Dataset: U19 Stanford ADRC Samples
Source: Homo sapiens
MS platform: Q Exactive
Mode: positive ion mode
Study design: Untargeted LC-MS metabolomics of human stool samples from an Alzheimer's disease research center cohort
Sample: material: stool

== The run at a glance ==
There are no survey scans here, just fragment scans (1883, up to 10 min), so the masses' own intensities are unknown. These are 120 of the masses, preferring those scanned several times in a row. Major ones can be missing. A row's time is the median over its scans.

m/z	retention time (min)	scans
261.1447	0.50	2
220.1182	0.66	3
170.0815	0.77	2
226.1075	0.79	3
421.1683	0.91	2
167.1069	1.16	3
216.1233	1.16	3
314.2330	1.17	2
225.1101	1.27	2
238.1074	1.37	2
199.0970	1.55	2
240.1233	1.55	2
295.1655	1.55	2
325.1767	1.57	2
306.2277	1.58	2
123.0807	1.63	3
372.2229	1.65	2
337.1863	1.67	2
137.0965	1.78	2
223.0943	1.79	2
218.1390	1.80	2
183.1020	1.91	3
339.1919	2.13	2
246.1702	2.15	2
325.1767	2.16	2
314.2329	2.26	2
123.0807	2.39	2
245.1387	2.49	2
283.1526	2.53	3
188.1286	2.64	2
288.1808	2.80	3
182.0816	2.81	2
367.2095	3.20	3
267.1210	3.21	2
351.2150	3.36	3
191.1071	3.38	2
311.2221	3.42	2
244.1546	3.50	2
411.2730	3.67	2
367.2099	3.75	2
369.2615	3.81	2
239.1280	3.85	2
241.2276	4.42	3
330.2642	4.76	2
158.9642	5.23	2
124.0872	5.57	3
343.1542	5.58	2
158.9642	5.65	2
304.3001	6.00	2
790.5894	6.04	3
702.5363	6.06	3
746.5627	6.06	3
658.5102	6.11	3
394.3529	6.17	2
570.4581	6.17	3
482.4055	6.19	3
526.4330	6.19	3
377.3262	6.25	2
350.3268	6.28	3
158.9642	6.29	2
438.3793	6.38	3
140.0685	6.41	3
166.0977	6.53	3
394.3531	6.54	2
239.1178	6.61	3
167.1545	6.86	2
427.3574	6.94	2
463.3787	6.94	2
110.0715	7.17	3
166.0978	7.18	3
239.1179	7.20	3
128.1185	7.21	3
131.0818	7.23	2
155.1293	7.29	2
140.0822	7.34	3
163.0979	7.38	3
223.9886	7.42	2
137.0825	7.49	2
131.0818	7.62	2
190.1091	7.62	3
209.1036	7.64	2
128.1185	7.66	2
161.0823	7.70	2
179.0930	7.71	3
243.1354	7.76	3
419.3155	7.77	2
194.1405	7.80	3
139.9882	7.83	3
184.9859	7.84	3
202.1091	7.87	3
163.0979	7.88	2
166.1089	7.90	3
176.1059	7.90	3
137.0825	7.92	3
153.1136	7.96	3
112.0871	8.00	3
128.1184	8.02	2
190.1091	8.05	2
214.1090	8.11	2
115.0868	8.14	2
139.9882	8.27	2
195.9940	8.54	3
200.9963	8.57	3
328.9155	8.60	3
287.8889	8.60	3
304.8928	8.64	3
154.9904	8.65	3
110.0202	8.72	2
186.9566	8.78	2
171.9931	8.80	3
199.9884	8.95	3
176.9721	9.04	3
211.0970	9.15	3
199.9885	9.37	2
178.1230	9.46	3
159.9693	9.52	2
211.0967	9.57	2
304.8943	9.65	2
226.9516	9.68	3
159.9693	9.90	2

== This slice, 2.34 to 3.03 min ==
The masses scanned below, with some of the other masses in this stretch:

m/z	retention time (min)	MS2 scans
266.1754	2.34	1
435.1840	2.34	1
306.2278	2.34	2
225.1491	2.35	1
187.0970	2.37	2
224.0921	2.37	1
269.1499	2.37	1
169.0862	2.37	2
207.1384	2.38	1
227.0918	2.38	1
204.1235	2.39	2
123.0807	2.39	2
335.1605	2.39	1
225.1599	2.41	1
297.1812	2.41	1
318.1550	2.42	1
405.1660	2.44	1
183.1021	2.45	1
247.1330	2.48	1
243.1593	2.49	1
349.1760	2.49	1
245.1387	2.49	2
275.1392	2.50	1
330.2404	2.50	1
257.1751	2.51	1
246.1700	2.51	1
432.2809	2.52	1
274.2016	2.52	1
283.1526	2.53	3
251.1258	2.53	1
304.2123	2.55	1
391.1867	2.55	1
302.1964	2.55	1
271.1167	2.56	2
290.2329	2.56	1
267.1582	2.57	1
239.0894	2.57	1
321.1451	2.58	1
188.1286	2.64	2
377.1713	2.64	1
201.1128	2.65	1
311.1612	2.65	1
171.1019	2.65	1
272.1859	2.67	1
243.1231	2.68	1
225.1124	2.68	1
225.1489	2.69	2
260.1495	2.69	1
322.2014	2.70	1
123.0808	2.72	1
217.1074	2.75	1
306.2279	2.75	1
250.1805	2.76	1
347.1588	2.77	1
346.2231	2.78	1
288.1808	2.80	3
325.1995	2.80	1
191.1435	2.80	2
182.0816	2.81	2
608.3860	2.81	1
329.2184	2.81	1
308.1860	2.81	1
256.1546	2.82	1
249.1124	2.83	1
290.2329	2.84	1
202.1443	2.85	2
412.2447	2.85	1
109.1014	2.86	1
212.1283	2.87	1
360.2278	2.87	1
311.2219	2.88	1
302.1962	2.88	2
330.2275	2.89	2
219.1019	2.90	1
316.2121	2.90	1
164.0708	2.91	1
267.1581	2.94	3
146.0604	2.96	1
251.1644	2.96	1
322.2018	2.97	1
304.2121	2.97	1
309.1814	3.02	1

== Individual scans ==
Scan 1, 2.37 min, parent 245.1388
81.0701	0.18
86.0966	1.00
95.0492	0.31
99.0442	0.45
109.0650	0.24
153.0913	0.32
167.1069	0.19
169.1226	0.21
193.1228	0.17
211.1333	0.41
Fragments with one fitting formula: 169.1226 C10H17O2+, 109.0650 C7H9O+, 99.0442 C5H7O2+, 95.0492 C6H7O+, 86.0966 C5H12N+, 81.0701 C6H9+. Commonly read as 86.0966 (leucine or isoleucine immonium), though other structures fit.

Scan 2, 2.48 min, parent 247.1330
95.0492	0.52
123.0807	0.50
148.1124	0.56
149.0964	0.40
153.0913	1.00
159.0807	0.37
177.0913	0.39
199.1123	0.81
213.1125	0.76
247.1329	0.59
The ion is C15H19O3+. (p = 1.00).
Peak assignments: 247.1329 = C15H19O3+ precursor; 199.1123 = C14H15O+ (loss of CH4O2); 177.0913 = C11H13O2+ (loss of C4H6O); 159.0807 = C11H11O+ (loss of C4H8O2); 153.0913 = C9H13O2+ (loss of C6H6O); 149.0964 = C10H13O+ (loss of C5H6O2); 123.0807 = C8H11O+; 95.0492 = C6H7O+

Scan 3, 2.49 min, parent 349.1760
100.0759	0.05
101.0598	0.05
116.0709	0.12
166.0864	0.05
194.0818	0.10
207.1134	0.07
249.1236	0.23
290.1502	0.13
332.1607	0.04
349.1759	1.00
Best ion formula, uncertain: C18H25N2O5+. (p = 0.57).
Peak assignments: 349.1759 = C18H25N2O5+ precursor; 249.1236 = C13H17N2O3+; 207.1134 = C11H15N2O2+; 194.0818 = C10H12NO3+; 166.0864 = C9H12NO2+; 116.0709 = C5H10NO2+; 101.0598 = C5H9O2+; 100.0759 = C5H10NO+

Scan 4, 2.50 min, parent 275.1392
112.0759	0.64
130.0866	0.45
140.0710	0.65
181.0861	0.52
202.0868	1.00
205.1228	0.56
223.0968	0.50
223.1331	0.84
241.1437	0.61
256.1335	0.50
Best ion formula, uncertain: C15H19N2O3+. (p = 0.59).
Peak assignments: 205.1228 = C13H17O2+ (loss of C2H2N2O); 202.0868 = C12H12NO2+ (loss of C3H7NO); 181.0861 = C10H13O3+ (loss of C5H6N2); 140.0710 = C7H10NO2+; 130.0866 = C6H12NO2+; 112.0759 = C6H10NO+

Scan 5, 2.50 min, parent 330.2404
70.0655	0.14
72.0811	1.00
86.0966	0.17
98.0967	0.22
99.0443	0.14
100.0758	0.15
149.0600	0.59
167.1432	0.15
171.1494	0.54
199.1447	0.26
Best ion formula, uncertain: C16H32N3O4+. This scan alone may not settle the call. (p = 0.67).
Peak assignments: 199.1447 = C10H19N2O2+; 171.1494 = C9H19N2O+; 167.1432 = C11H19O+; 149.0600 = C9H9O2+; 100.0758 = C5H10NO+; 99.0443 = C5H7O2+; 98.0967 = C6H12N+; 86.0966 = C5H12N+; 72.0811 = C4H10N+; 70.0655 = C4H8N+

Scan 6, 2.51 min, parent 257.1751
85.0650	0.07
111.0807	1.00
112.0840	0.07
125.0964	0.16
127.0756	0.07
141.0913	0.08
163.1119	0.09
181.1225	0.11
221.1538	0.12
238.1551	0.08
The ion is C14H25O4+. (p = 0.99).
Peak assignments: 221.1538 = C14H21O2+ (loss of 2 H2O); 181.1225 = C11H17O2+ (loss of C3H8O2); 163.1119 = C11H15O+; 141.0913 = C8H13O2+; 127.0756 = C7H11O2+; 125.0964 = C8H13O+; 111.0807 = C7H11O+; 85.0650 = C5H9O+

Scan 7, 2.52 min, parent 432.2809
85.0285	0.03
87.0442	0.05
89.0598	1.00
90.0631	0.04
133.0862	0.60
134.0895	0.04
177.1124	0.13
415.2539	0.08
[M+NH4]+ of C18H38O10, probably Nonaethylene glycol, OCCOCCOCCOCCOCCOCCOCCOCCOCCO. (p = 0.88). Likely class: Organooxygen compounds.
Peak assignments: 415.2539 = C18H39O10+ (loss of NH3); 177.1124 = C8H17O4+ from *CCOCCOCCOCCO; 133.0862 = C6H13O3+ from *CCOCCOCCO; 89.0598 = C4H9O2+ from *CCOCCO; 87.0442 = C4H7O2+
Candidates for C18H38O10 [M+NH4]+, with the chance of each: 0.88 Nonaethylene glycol, OCCOCCOCCOCCOCCOCCOCCOCCOCCO; 0.12 other

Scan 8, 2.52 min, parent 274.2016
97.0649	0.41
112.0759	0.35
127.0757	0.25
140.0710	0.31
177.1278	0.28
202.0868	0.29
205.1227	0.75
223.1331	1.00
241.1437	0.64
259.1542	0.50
Ion C14H28NO4+, likely [M+H]+ of C14H27NO4; structure open. This scan alone may not settle the call. (p = 0.70).
Peak assignments: 177.1278 = C12H17O+; 140.0710 = C7H10NO2+; 127.0757 = C7H11O2+; 112.0759 = C6H10NO+; 97.0649 = C6H9O+

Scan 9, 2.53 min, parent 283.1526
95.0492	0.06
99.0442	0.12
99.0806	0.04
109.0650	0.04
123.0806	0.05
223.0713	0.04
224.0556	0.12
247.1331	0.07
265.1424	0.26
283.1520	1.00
Precursor loses H2O to 265.1424. Fragments with one fitting formula: 123.0806 C8H11O+, 109.0650 C7H9O+, 99.0806 C6H11O+, 99.0442 C5H7O2+, 95.0492 C6H7O+.

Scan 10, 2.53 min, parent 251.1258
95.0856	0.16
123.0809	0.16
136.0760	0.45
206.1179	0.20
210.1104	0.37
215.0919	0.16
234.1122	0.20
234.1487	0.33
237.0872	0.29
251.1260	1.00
Fragments with one fitting formula: 123.0809 C8H11O+, 95.0856 C7H11+.

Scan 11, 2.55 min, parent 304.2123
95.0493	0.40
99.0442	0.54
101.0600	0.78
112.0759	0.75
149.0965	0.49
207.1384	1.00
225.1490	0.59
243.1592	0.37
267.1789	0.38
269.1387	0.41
Best ion formula, uncertain: C15H30NO5+. (p = 0.59).
Peak assignments: 243.1592 = C13H23O4+ (loss of C2H7NO); 225.1490 = C13H21O3+; 207.1384 = C13H19O2+; 149.0965 = C10H13O+; 101.0600 = C5H9O2+; 99.0442 = C5H7O2+; 95.0493 = C6H7O+

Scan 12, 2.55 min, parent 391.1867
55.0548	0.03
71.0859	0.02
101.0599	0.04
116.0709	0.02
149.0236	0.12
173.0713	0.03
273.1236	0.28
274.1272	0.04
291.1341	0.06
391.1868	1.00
Ranked ion formulas (unconfirmed): C20H27N2O6+ 0.61. Under C20H27N2O6+: assigned ions: 291.1341 C15H19N2O4+, 273.1236 C15H17N2O3+, 173.0713 C10H9N2O+, 149.0236 C8H5O3+, 116.0709 C5H10NO2+, 101.0599 C5H9O2+, 71.0859 C5H11+, 55.0548 C4H7+.

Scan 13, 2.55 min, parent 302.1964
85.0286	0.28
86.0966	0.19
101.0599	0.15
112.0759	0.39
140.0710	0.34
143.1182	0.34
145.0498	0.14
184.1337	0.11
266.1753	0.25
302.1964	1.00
Best ion formula, uncertain: C15H28NO5+. This scan alone may not settle the call. (p = 0.89).
Peak assignments: 302.1964 = C15H28NO5+ precursor; 266.1753 = C15H24NO3+ (loss of 2 H2O); 184.1337 = C10H18NO2+; 145.0498 = C6H9O4+; 101.0599 = C5H9O2+; 85.0286 = C4H5O2+

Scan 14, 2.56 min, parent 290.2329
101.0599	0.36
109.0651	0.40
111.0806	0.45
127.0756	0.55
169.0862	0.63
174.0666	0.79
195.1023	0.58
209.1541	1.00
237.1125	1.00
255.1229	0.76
Best ion formula, uncertain: C15H32NO4+. This scan alone may not settle the call. (p = 0.73).
Peak assignments: 209.1541 = C13H21O2+; 127.0756 = C7H11O2+; 111.0806 = C7H11O+; 109.0651 = C7H9O+; 101.0599 = C5H9O2+

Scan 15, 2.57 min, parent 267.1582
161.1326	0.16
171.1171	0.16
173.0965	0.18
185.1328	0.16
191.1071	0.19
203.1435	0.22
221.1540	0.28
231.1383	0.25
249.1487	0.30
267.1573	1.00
Precursor loses H2O to 249.1487, 2 H2O to 231.1383. Fragments with one fitting formula: 161.1326 C12H17+.

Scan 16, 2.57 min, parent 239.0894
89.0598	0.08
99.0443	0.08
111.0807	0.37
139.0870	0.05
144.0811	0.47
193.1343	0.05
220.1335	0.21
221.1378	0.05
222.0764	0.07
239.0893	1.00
The ion is C10H16NaO5+. Another ion of the same compound would help confirm this.

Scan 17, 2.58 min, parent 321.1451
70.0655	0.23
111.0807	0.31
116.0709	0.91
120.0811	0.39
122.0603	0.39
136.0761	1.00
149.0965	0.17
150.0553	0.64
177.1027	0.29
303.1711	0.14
Ion C16H21N2O5+, likely [M+H]+ of C16H20N2O5; structure open. (p = 0.96). Likely class: Carboxylic acids and derivatives.
Peak assignments: 177.1027 = C10H13N2O+; 150.0553 = C8H8NO2+; 149.0965 = C10H13O+; 136.0761 = C8H10NO+; 122.0603 = C7H8NO+; 120.0811 = C8H10N+; 116.0709 = C5H10NO2+; 111.0807 = C7H11O+; 70.0655 = C4H8N+

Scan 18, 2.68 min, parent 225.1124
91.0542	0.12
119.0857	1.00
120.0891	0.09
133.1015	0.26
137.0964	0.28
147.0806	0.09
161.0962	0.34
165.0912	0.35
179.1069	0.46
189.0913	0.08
The ion is C12H17O4+. (p = 1.00).
Peak assignments: 189.0913 = C12H13O2+ (loss of 2 H2O); 179.1069 = C11H15O2+ (loss of CH2O2); 165.0912 = C10H13O2+ (loss of C2H4O2); 161.0962 = C11H13O+ (loss of CH2O2 + H2O); 147.0806 = C10H11O+ (loss of C2H6O3); 137.0964 = C9H13O+ (loss of C3H4O3); 133.1015 = C10H13+ (loss of C2H4O4); 119.0857 = C9H11+; 91.0542 = C7H7+

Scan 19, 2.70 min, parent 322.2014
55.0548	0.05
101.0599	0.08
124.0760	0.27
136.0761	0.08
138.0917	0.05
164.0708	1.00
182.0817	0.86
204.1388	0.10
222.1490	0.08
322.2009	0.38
The ion is C18H28NO4+. (p = 1.00).
Peak assignments: 322.2009 = C18H28NO4+ precursor; 222.1490 = C13H20NO2+; 204.1388 = C13H18NO+; 182.0817 = C9H12NO3+; 164.0708 = C9H10NO2+; 138.0917 = C8H12NO+; 136.0761 = C8H10NO+; 124.0760 = C7H10NO+; 101.0599 = C5H9O2+; 55.0548 = C4H7+

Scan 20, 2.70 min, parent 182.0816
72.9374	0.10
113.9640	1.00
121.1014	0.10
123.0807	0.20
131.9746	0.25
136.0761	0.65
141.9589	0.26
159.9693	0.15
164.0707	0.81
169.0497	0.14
Ion C9H12NO3+, likely [M+H]+ of C9H11NO3; structure open. Some main peaks are unassigned, so the spectrum may be mixed.

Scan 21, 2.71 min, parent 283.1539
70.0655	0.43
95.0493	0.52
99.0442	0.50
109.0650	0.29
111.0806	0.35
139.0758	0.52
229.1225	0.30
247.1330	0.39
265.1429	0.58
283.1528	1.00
Precursor loses H2O to 265.1429, 2 H2O to 247.1330, 3 H2O to 229.1225. Fragments with one fitting formula: 111.0806 C7H11O+, 109.0650 C7H9O+, 99.0442 C5H7O2+, 95.0493 C6H7O+, 70.0655 C4H8N+. Commonly read as 70.0655 (proline immonium), though other structures fit.

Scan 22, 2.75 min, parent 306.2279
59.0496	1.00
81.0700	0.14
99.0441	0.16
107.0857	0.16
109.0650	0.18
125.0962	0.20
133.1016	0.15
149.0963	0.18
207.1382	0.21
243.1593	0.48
Ion C15H32NO5+, likely [M+NH4]+ of C15H28O5; structure open. This scan alone may not settle the call. (p = 0.70).
Peak assignments: 243.1593 = C13H23O4+; 207.1382 = C13H19O2+; 149.0963 = C10H13O+; 133.1016 = C10H13+; 125.0962 = C8H13O+; 109.0650 = C7H9O+; 107.0857 = C8H11+; 99.0441 = C5H7O2+; 81.0700 = C6H9+; 59.0496 = C3H7O+

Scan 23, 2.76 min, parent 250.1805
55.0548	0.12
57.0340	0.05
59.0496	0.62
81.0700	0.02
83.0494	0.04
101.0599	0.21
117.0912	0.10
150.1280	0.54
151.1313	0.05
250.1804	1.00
The ion is C15H24NO2+. (p = 1.00).
Peak assignments: 250.1804 = C15H24NO2+ precursor; 150.1280 = C10H16N+; 117.0912 = C6H13O2+; 101.0599 = C5H9O2+; 83.0494 = C5H7O+; 59.0496 = C3H7O+; 57.0340 = C3H5O+; 55.0548 = C4H7+

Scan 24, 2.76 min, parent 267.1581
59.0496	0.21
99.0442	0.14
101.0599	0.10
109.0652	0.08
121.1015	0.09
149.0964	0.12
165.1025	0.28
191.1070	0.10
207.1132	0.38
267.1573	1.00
Fragments with one fitting formula: 149.0964 C10H13O+, 121.1015 C9H13+, 109.0652 C7H9O+, 101.0599 C5H9O2+, 99.0442 C5H7O2+, 59.0496 C3H7O+.

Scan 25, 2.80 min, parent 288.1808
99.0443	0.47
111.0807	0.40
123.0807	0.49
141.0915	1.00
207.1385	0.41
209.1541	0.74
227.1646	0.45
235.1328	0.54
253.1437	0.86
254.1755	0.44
Ion C14H26NO5+, likely [M+NH4]+ of C14H22O5; structure open. (p = 0.81).
Peak assignments: 253.1437 = C14H21O4+ (loss of H2O + NH3); 235.1328 = C14H19O3+ (loss of 2 H2O + NH3); 227.1646 = C13H23O3+ (loss of CH3NO2); 209.1541 = C13H21O2+ (loss of CH5NO3); 207.1385 = C13H19O2+; 141.0915 = C8H13O2+; 123.0807 = C8H11O+; 111.0807 = C7H11O+; 99.0443 = C5H7O2+

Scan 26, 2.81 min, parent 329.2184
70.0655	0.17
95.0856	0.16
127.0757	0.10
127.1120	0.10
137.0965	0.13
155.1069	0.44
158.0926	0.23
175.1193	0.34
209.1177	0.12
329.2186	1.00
Ion C15H29N4O4+, likely [M+H]+ of C15H28N4O4; structure open. (p = 0.94).
Peak assignments: 329.2186 = C15H29N4O4+ precursor; 209.1177 = C12H17O3+; 175.1193 = C6H15N4O2+; 158.0926 = C6H12N3O2+; 155.1069 = C9H15O2+; 137.0965 = C9H13O+; 127.1120 = C8H15O+; 127.0757 = C7H11O2+; 95.0856 = C7H11+; 70.0655 = C4H8N+

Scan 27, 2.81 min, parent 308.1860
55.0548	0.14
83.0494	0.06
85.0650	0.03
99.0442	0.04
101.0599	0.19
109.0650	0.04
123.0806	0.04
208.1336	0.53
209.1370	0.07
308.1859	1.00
The ion is C17H26NO4+. (p = 0.99).
Peak assignments: 308.1859 = C17H26NO4+ precursor; 208.1336 = C12H18NO2+; 123.0806 = C8H11O+; 109.0650 = C7H9O+; 101.0599 = C5H9O2+; 99.0442 = C5H7O2+; 85.0650 = C5H9O+; 83.0494 = C5H7O+; 55.0548 = C4H7+

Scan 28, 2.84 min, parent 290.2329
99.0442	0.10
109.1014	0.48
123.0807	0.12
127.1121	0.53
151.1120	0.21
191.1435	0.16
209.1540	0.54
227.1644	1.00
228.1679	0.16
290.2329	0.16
Ion C15H32NO4+, likely [M+NH4]+ of C15H28O4; structure open. (p = 0.85).
Peak assignments: 290.2329 = C15H32NO4+ precursor; 227.1644 = C13H23O3+; 209.1540 = C13H21O2+; 191.1435 = C13H19O+; 151.1120 = C10H15O+; 127.1121 = C8H15O+; 123.0807 = C8H11O+; 109.1014 = C8H13+; 99.0442 = C5H7O2+

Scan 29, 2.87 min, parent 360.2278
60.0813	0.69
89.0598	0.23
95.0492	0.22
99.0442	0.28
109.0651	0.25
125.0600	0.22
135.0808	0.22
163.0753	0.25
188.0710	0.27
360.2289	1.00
Best ion formula, uncertain: C20H30N3O3+. This scan alone may not settle the call. (p = 0.60).
Peak assignments: 360.2289 = C20H30N3O3+ precursor; 188.0710 = C11H10NO2+; 163.0753 = C10H11O2+; 135.0808 = C9H11O+; 125.0600 = C7H9O2+; 109.0651 = C7H9O+; 99.0442 = C5H7O2+; 95.0492 = C6H7O+; 60.0813 = C3H10N+

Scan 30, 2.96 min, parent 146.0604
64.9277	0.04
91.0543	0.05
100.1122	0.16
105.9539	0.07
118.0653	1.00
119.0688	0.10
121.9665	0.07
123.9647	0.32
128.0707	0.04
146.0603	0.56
The ion is C9H8NO+. (p = 1.00). Likely class: Indoles and derivatives.
Peak assignments: 146.0603 = C9H8NO+ precursor; 118.0653 = C8H8N+ (loss of CO); 91.0543 = C7H7+ (loss of C2HNO)

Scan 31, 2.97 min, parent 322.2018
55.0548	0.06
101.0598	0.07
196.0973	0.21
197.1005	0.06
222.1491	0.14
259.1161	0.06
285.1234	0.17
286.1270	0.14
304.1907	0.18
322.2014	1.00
Ion C18H28NO4+, likely [M+H]+ of C18H27NO4; structure open. (p = 0.78).
Peak assignments: 322.2014 = C18H28NO4+ precursor; 304.1907 = C18H26NO3+ (loss of H2O); 222.1491 = C13H20NO2+; 196.0973 = C10H14NO3+; 101.0598 = C5H9O2+; 55.0548 = C4H7+

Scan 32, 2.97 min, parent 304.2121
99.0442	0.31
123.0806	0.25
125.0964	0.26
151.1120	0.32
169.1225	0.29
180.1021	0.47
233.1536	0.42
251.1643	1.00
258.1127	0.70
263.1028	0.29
The ion is C15H30NO5+. (p = 0.98).
Peak assignments: 251.1643 = C15H23O3+ (loss of 2 H2O + NH3); 233.1536 = C15H21O2+; 169.1225 = C10H17O2+; 151.1120 = C10H15O+; 125.0964 = C8H13O+; 123.0806 = C8H11O+; 99.0442 = C5H7O2+

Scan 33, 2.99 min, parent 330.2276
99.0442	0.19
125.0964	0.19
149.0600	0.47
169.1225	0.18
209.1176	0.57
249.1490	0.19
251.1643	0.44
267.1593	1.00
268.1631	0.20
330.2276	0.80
Best ion formula, uncertain: C17H32NO5+. (p = 0.61).
Peak assignments: 330.2276 = C17H32NO5+ precursor; 267.1593 = C15H23O4+; 251.1643 = C15H23O3+; 249.1490 = C15H21O3+; 169.1225 = C10H17O2+; 149.0600 = C9H9O2+; 125.0964 = C8H13O+; 99.0442 = C5H7O2+

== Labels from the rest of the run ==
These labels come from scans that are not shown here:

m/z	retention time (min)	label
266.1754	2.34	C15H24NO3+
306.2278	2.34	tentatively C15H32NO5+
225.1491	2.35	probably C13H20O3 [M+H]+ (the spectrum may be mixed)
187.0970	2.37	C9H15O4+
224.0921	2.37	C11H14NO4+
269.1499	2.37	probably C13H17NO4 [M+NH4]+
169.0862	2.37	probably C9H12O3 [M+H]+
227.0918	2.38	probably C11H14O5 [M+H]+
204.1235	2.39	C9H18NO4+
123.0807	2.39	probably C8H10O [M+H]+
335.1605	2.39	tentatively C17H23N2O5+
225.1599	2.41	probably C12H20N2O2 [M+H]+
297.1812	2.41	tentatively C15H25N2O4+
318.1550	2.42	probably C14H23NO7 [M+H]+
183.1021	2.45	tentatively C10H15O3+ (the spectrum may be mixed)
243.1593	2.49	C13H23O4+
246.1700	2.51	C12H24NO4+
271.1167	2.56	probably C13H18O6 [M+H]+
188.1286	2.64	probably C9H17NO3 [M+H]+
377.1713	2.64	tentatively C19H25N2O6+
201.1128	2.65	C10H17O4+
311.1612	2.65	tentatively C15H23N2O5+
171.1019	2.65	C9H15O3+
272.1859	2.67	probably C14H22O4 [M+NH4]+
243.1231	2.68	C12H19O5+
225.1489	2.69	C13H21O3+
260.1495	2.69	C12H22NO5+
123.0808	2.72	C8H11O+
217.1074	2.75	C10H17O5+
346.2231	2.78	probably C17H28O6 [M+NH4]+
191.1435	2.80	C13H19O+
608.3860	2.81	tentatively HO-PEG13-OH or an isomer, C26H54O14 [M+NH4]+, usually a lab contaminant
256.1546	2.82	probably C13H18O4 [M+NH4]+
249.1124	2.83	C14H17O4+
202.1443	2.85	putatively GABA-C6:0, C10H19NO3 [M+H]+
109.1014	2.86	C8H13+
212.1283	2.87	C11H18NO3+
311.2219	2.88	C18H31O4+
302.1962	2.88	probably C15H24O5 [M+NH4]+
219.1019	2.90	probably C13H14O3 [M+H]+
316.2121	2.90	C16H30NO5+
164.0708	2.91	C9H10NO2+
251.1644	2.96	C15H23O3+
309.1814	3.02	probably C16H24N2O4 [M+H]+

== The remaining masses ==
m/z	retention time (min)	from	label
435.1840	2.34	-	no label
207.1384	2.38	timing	probably [M+H-H2O]+ of the molecule that gives 225.1491 (C13H20O3)
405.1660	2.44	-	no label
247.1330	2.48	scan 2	C15H19O3+
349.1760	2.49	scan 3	tentatively C18H25N2O5+
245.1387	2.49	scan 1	no label
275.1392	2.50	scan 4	tentatively C15H19N2O3+
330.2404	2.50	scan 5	tentatively C16H32N3O4+
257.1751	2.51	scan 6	C14H25O4+
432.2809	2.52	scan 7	likely Nonaethylene glycol, C18H38O10 [M+NH4]+, usually a lab contaminant
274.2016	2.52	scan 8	probably C14H27NO4 [M+H]+
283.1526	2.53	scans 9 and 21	no label
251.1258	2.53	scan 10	no label
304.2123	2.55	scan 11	tentatively C15H30NO5+
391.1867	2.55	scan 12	no label
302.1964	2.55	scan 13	tentatively C15H28NO5+
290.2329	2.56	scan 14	tentatively C15H32NO4+
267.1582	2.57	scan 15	no label
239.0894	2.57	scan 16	probably C10H16NaO5+
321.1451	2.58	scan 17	probably C16H20N2O5 [M+H]+
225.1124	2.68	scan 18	C12H17O4+
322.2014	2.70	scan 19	C18H28NO4+
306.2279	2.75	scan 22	probably C15H28O5 [M+NH4]+
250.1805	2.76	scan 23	C15H24NO2+
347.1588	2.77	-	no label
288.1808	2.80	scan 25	probably C14H22O5 [M+NH4]+
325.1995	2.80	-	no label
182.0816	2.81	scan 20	probably C9H11NO3 [M+H]+ (the spectrum may be mixed)
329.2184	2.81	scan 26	probably C15H28N4O4 [M+H]+
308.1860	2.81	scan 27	C17H26NO4+
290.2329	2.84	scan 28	probably C15H28O4 [M+NH4]+
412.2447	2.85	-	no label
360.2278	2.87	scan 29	tentatively C20H30N3O3+
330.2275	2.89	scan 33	tentatively C17H32NO5+
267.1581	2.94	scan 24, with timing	probably [M+H-H2O]+ of the molecule that gives 302.1962 (C15H24O5)
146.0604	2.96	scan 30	C9H8NO+
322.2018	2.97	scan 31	probably C18H27NO4 [M+H]+
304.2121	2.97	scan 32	C15H30NO5+

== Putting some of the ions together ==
- At 2.35 min, 2 masses probably come from one molecule, C13H20O3: 225.1491 [M+H]+ and 207.1384 [M+H-H2O]+.
- At 2.88 min, 2 masses probably come from one molecule, C15H24O5: 302.1962 [M+NH4]+ and 267.1581 [M+H-H2O]+.